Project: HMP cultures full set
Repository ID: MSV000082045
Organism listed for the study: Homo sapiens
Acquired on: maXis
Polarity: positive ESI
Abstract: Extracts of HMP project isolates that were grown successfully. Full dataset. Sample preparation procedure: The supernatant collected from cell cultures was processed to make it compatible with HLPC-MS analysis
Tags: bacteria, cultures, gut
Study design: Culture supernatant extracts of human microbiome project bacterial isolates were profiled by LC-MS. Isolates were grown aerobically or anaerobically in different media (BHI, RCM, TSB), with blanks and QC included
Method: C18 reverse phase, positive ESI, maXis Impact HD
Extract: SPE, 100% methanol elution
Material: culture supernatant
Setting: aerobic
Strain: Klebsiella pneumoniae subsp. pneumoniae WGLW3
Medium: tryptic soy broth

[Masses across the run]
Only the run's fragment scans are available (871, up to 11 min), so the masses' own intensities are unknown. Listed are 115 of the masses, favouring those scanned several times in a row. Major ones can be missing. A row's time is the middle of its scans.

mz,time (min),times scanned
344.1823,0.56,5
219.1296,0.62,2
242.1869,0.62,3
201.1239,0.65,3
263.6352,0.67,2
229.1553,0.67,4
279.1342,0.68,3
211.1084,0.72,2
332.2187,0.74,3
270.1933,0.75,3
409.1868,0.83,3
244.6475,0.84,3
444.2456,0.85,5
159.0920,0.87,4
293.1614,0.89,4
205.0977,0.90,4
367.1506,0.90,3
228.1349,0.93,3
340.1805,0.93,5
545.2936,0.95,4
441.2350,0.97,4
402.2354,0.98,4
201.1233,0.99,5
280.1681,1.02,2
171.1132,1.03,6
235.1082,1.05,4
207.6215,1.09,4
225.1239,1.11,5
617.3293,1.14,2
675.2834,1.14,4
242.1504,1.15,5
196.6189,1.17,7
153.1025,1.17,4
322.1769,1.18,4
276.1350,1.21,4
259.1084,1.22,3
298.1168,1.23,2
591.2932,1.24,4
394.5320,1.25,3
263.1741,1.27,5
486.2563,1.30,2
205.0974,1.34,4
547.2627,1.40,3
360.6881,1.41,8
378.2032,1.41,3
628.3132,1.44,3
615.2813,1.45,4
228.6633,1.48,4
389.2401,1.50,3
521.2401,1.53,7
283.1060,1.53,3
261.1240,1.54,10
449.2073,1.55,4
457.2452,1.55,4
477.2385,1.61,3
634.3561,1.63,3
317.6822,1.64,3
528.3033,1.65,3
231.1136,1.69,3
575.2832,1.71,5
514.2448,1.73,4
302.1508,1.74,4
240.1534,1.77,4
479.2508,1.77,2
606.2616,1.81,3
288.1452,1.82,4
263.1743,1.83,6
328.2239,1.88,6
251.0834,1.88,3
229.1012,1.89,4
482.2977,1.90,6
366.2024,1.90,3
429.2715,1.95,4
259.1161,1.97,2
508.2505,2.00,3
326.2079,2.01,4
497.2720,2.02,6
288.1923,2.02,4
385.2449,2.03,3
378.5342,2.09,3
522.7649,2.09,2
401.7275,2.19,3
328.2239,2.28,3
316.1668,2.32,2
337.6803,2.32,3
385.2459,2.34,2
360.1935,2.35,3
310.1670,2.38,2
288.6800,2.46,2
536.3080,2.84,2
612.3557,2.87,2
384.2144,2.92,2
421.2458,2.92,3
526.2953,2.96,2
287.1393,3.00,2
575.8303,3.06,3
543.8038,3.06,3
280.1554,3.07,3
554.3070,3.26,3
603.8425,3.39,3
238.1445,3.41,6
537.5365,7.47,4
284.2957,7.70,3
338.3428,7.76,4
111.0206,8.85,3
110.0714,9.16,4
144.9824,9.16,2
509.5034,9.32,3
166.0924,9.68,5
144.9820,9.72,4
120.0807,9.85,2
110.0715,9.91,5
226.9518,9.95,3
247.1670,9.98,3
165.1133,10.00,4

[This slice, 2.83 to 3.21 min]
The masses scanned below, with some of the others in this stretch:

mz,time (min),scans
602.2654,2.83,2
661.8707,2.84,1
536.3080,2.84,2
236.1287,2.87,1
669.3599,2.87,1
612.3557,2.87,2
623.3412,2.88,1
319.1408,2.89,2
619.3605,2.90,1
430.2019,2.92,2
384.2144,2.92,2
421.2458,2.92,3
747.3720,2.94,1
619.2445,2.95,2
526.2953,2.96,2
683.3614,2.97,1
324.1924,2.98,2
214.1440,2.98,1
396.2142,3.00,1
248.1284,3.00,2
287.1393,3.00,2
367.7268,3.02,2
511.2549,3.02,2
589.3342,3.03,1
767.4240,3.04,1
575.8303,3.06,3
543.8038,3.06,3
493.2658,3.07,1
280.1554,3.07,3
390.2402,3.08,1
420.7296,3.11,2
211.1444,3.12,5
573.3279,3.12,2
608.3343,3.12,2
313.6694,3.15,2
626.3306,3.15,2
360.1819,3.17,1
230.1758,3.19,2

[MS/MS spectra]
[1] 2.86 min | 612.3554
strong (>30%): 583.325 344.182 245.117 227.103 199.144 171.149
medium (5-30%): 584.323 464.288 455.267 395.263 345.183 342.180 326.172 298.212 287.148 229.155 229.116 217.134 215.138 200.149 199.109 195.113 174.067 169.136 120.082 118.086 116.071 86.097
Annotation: Precursor loses C2H4 to 584.323. Low-mass fragments fit 118.086 C5H12NO2+, 116.071 C5H10NO2+, 86.097 C5H12N+. Often a marker: 86.097 (leucine or isoleucine immonium); isomers are possible. No formula scored well. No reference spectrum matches.

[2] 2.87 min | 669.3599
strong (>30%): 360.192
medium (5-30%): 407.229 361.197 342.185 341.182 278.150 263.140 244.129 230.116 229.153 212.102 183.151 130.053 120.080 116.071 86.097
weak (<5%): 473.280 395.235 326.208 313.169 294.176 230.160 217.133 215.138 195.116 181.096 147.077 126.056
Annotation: Best ion formula, uncertain: C32H50N6NaO8+. This ion alone may not settle the call. (p = 0.52).
Peak assignments:
86.097 = C5H12N+
116.071 = C5H10NO2+
195.116 = C15H15+
212.102 = C9H14N3O3+
229.153 = C9H22N2NaO3+
230.116 = C12H17NNaO2+
294.176 = C10H24N5O5+

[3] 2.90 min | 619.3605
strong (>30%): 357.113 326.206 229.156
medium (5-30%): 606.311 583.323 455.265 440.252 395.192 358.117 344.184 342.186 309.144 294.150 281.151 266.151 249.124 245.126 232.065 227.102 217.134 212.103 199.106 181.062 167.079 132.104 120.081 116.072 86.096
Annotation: Low-mass fragments fit 86.096 C5H12N+. Often a marker: 86.096 (leucine or isoleucine immonium); isomers are possible. No formula scored well. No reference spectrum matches.

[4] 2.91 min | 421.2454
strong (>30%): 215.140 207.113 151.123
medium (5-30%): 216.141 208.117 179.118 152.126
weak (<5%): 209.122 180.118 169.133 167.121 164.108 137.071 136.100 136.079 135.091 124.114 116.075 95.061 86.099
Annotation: Ion C21H33N4O5+, likely [M+H]+ of C21H32N4O5; structure open. (p = 0.84). Likely class: Carboxylic acids and derivatives.
Peak assignments:
151.123 = C9H15N2+
179.118 = C10H15N2O+
207.113 = C11H15N2O2+
215.140 = C10H19N2O3+

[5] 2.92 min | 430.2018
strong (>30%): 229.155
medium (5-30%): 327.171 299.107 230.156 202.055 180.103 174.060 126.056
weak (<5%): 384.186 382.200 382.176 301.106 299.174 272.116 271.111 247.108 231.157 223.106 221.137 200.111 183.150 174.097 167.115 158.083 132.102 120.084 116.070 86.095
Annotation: Ion C19H32N3O6S+, likely [M+H]+ of C19H31N3O6S; structure open. (p = 0.88). Likely class: Carboxylic acids and derivatives.
Peak assignments:
174.060 = C7H12NO2S+
180.103 = C10H14NO2+
183.150 = C10H19N2O+
229.155 = C11H21N2O3+
271.111 = C12H19N2O3S+
299.107 = C13H19N2O4S+
299.174 = C18H23N2O2+
327.171 = C19H23N2O3+

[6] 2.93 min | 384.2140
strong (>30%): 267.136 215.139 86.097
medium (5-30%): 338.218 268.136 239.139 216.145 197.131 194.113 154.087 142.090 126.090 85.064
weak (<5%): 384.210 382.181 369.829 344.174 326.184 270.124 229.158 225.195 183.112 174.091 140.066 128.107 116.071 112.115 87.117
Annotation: Best ion formula, uncertain: C18H30N3O6+. A better scan would help confirm this. (p = 0.80).
Peak assignments:
85.064 = C5H9O+
86.097 = C5H12N+
154.087 = C8H12NO2+
194.113 = C6H16N3O4+
215.139 = C10H19N2O3+
225.195 = C13H25N2O+
239.139 = C12H19N2O3+
384.210 = C18H30N3O6+ precursor

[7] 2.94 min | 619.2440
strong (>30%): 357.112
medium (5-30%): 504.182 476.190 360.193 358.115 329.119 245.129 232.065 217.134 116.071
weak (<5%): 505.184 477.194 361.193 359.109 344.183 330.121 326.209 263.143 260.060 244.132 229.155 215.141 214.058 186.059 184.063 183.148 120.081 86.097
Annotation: Ion C29H39N4O9S+, likely [M+H]+ of C29H38N4O9S; structure open. (p = 0.70).
Peak assignments:
116.071 = C5H10NO2+
217.134 = C13H17N2O+
229.155 = C11H21N2O3+
245.129 = C14H17N2O2+
357.112 = C15H21N2O6S+
504.182 = C24H30N3O7S+

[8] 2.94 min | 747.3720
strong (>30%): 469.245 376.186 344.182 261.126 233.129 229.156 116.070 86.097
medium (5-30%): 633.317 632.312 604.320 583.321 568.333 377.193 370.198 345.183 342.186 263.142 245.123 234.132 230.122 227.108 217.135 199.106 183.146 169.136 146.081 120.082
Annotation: Ion C39H51N6O9+, likely [M+H]+ of C39H50N6O9; structure open. A better scan would help confirm this. (p = 0.84).
Peak assignments:
86.097 = C5H12N+
116.070 = C5H10NO2+
146.081 = C6H12NO3+
199.106 = C7H13N5O2+•
217.135 = C13H17N2O+
227.108 = C15H15O2+
229.156 = C11H21N2O3+
233.129 = C13H17N2O2+
245.123 = C9H17N4O4+
261.126 = C19H17O+
263.142 = C19H19O+
344.182 = C15H26N3O6+
370.198 = C17H28N3O6+
376.186 = C19H26N3O5+

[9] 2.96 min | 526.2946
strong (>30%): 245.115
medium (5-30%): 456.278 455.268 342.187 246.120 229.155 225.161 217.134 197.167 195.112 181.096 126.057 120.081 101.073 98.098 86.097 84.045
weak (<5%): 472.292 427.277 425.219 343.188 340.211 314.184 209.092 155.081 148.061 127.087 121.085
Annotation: Low-mass fragments fit 86.097 C5H12N+, 84.045 C4H6NO+. Often a marker: 86.097 (leucine or isoleucine immonium); isomers are possible. No formula scored well. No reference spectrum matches.

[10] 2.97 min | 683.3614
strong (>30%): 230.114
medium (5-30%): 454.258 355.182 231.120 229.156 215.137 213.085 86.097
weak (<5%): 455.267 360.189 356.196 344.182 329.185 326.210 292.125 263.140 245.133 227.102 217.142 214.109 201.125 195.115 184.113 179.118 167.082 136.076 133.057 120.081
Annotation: Ion C31H51N6O11+, likely [M+H]+ of C31H50N6O11; structure open. (p = 0.79).
Peak assignments:
86.097 = C5H12N+
229.156 = C11H21N2O3+
230.114 = C9H16N3O4+
329.185 = C19H25N2O3+

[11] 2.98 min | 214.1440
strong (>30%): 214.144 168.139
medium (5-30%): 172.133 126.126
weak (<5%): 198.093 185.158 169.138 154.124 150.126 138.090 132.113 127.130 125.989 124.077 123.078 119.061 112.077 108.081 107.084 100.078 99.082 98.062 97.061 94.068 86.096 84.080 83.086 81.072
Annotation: Ion C11H20NO3+, likely [M+H]+ of C11H19NO3; structure open. (p = 0.91). Likely class: Carboxylic acids and derivatives. A better scan would help confirm this.
Peak assignments:
84.080 = C5H10N+
86.096 = C5H12N+
112.077 = C6H10NO+
168.139 = C10H18NO+ loss of CH2O2
172.133 = C9H18NO2+ loss of C2H2O
214.144 = C11H20NO3+ precursor
Ranked candidates for C11H19NO3 [M+H]+:
4-methyl-2-[[(Z)-4-oxopent-2-en-2-yl]amino]pentanoic acid, CC(=O)C=C(C)NC(CC(C)C)C(=O)O, p=0.14
CCC(C)C(NC(C)=CC(C)=O)C(=O)O (in silico), p=0.08
other, p=0.78

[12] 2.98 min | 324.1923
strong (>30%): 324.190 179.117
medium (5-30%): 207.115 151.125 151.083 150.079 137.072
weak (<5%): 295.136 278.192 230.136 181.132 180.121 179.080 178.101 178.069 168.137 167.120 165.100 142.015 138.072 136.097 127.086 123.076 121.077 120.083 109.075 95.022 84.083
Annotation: Ion C16H26N3O4+, likely [M+H]+ of C16H25N3O4; structure open. (p = 0.83). Likely class: Carboxylic acids and derivatives. A better scan would help confirm this.
Peak assignments:
109.075 = C6H9N2+
121.077 = C7H9N2+
123.076 = C3H11N2O3+
127.086 = C6H11N2O+
136.097 = C5H14NO3+
137.072 = C7H9N2O+
150.079 = C8H10N2O+•
168.137 = C10H18NO+
179.117 = C10H15N2O+
324.190 = C16H26N3O4+ precursor

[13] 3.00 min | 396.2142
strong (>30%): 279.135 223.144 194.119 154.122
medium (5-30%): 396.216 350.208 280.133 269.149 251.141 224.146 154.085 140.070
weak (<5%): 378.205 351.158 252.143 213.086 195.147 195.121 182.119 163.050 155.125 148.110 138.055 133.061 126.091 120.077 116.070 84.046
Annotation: Ion C19H30N3O6+, likely [M+H]+ of C19H29N3O6; structure open. (p = 0.75). Likely class: Carboxylic acids and derivatives.
Peak assignments:
138.055 = C7H8NO2+
140.070 = C7H10NO2+
154.122 = C9H16NO+
213.086 = C9H13N2O4+
223.144 = C12H19N2O2+
251.141 = C13H19N2O3+
269.149 = C13H21N2O4+
279.135 = C14H19N2O4+
280.133 = C18H18NO2+
350.208 = C18H28N3O4+ loss of CH2O2
396.216 = C19H30N3O6+ precursor

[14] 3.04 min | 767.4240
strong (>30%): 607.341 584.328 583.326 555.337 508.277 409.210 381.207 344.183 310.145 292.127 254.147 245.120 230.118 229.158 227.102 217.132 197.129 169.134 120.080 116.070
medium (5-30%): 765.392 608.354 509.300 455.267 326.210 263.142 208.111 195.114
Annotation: Low-mass fragments fit 116.070 C5H10NO2+. No formula scored well. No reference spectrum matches.

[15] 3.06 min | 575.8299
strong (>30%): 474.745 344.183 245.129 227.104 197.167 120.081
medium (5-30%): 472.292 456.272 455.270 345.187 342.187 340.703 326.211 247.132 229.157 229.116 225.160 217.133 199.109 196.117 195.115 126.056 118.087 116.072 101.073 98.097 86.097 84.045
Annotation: Low-mass fragments fit 126.056 C6H8NO2+, 118.087 C5H12NO2+, 98.097 C6H12N+, 86.097 C5H12N+, 84.045 C4H6NO+. Often a marker: 86.097 (leucine or isoleucine immonium), 84.045 (glutamate or glutamine fragment); isomers are possible. No formula scored well. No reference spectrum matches.

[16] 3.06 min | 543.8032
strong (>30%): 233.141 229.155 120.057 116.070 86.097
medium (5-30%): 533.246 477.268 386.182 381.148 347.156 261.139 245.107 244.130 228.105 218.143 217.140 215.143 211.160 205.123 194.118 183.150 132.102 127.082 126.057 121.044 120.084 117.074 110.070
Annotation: Low-mass fragments fit 116.070 C5H10NO2+, 86.097 C5H12N+. Often a marker: 86.097 (leucine or isoleucine immonium); isomers are possible. No formula scored well. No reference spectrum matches.

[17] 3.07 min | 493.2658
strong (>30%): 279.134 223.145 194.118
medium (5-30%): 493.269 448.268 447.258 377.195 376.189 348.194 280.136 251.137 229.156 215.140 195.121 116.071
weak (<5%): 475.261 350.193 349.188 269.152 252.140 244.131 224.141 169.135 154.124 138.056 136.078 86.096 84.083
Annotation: Ion C24H37N4O7+, likely [M+H]+ of C24H36N4O7; structure open. (p = 0.86).
Peak assignments:
116.071 = C5H10NO2+
194.118 = C11H16NO2+
215.140 = C10H19N2O3+
223.145 = C12H19N2O2+
229.156 = C11H21N2O3+
279.134 = C14H19N2O4+
376.189 = C19H26N3O5+
447.258 = C23H35N4O5+ loss of CH2O2
493.269 = C24H37N4O7+ precursor

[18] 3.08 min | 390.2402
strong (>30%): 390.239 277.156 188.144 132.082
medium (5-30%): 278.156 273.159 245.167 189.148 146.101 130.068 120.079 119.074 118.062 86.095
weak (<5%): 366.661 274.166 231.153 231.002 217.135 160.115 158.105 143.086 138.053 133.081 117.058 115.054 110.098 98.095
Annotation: Best ion formula, uncertain: C21H32N3O4+. (p = 0.78).
Peak assignments:
115.054 = C9H7+
118.062 = C3H8N3O2+
188.144 = C13H18N+
245.167 = C15H21N2O+
273.159 = C16H21N2O2+
277.156 = C15H21N2O3+
278.156 = C19H20NO+
390.239 = C21H32N3O4+ precursor

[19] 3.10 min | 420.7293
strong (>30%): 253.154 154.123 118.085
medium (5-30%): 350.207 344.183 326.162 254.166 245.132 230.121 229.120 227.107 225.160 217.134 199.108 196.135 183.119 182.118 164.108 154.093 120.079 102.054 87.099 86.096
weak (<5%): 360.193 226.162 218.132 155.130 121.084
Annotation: Low-mass fragments fit 164.108 C10H14NO+, 102.054 C4H8NO2+, 86.096 C5H12N+. No formula scored well. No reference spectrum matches.

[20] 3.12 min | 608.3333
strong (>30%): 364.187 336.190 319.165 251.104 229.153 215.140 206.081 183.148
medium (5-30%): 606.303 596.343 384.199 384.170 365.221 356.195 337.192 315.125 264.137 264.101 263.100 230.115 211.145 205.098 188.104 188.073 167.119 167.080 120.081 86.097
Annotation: Low-mass fragments fit 167.119 C9H15N2O+, 86.097 C5H12N+. Often a marker: 86.097 (leucine or isoleucine immonium); isomers are possible. No formula scored well. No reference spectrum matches.

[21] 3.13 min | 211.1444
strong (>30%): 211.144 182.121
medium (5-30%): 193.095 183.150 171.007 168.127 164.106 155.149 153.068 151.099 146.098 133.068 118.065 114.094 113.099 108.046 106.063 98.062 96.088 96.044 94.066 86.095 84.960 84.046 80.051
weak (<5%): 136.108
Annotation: Ion C11H19N2O2+, likely [M+H]+ of C11H18N2O2; structure open.

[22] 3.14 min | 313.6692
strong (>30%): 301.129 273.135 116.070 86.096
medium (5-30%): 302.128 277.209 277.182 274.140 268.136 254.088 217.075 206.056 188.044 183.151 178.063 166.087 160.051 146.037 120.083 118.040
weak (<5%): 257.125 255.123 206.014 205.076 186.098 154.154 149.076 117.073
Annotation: Low-mass fragments fit 86.096 C5H12N+. Often a marker: 86.096 (leucine or isoleucine immonium); isomers are possible. No formula scored well. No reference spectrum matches.

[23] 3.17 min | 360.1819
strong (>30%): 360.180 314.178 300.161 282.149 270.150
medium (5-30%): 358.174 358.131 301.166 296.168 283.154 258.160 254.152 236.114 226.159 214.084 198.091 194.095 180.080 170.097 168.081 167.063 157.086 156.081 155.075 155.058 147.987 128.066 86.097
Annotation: Best ion formula, uncertain: C20H26NO5+. (p = 0.60).
Peak assignments:
86.097 = C5H12N+
155.058 = C7H9NO3+•
156.081 = C11H10N+
157.086 = C8H13O3+
168.081 = C12H10N+
170.097 = C12H12N+
180.080 = C13H10N+
194.095 = C14H12N+
198.091 = C13H12NO+
214.084 = C10H14O5+•
226.159 = C16H20N+
258.160 = C17H22O2+•
270.150 = C17H20NO2+ loss of C3H6O3
282.149 = C18H20NO2+ loss of C2H6O3
300.161 = C18H22NO3+ loss of C2H4O2

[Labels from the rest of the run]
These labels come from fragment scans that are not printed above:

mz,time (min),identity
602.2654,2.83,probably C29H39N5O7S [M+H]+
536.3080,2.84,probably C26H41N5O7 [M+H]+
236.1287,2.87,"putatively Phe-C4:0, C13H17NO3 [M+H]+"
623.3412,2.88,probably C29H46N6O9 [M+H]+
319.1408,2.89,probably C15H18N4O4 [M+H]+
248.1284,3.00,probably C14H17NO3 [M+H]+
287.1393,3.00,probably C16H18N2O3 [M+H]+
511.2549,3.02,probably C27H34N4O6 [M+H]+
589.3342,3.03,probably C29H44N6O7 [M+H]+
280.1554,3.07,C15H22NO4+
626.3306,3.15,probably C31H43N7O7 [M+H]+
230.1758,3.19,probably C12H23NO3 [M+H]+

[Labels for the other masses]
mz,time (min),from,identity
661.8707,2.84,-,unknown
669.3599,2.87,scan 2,tentatively C32H50N6NaO8+
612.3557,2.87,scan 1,unknown
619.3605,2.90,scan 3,unknown
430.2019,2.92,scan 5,probably C19H31N3O6S [M+H]+
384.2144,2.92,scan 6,tentatively C18H30N3O6+
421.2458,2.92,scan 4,probably C21H32N4O5 [M+H]+
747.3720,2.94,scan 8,probably C39H50N6O9 [M+H]+
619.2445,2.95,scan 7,probably C29H38N4O9S [M+H]+
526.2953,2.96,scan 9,unknown
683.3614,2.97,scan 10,probably C31H50N6O11 [M+H]+
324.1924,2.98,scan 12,probably C16H25N3O4 [M+H]+
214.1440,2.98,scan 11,probably C11H19NO3 [M+H]+
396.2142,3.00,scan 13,probably C19H29N3O6 [M+H]+
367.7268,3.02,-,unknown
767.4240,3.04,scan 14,unknown
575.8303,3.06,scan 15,unknown
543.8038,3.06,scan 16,unknown
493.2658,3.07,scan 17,probably C24H36N4O7 [M+H]+
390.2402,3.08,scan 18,tentatively C21H32N3O4+
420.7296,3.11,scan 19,unknown
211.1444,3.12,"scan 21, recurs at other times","probably C11H18N2O2 [M+H]+ (perhaps background, or a peak's tail)"
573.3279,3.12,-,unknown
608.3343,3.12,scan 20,unknown
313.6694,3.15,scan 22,unknown
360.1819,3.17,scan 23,tentatively C20H26NO5+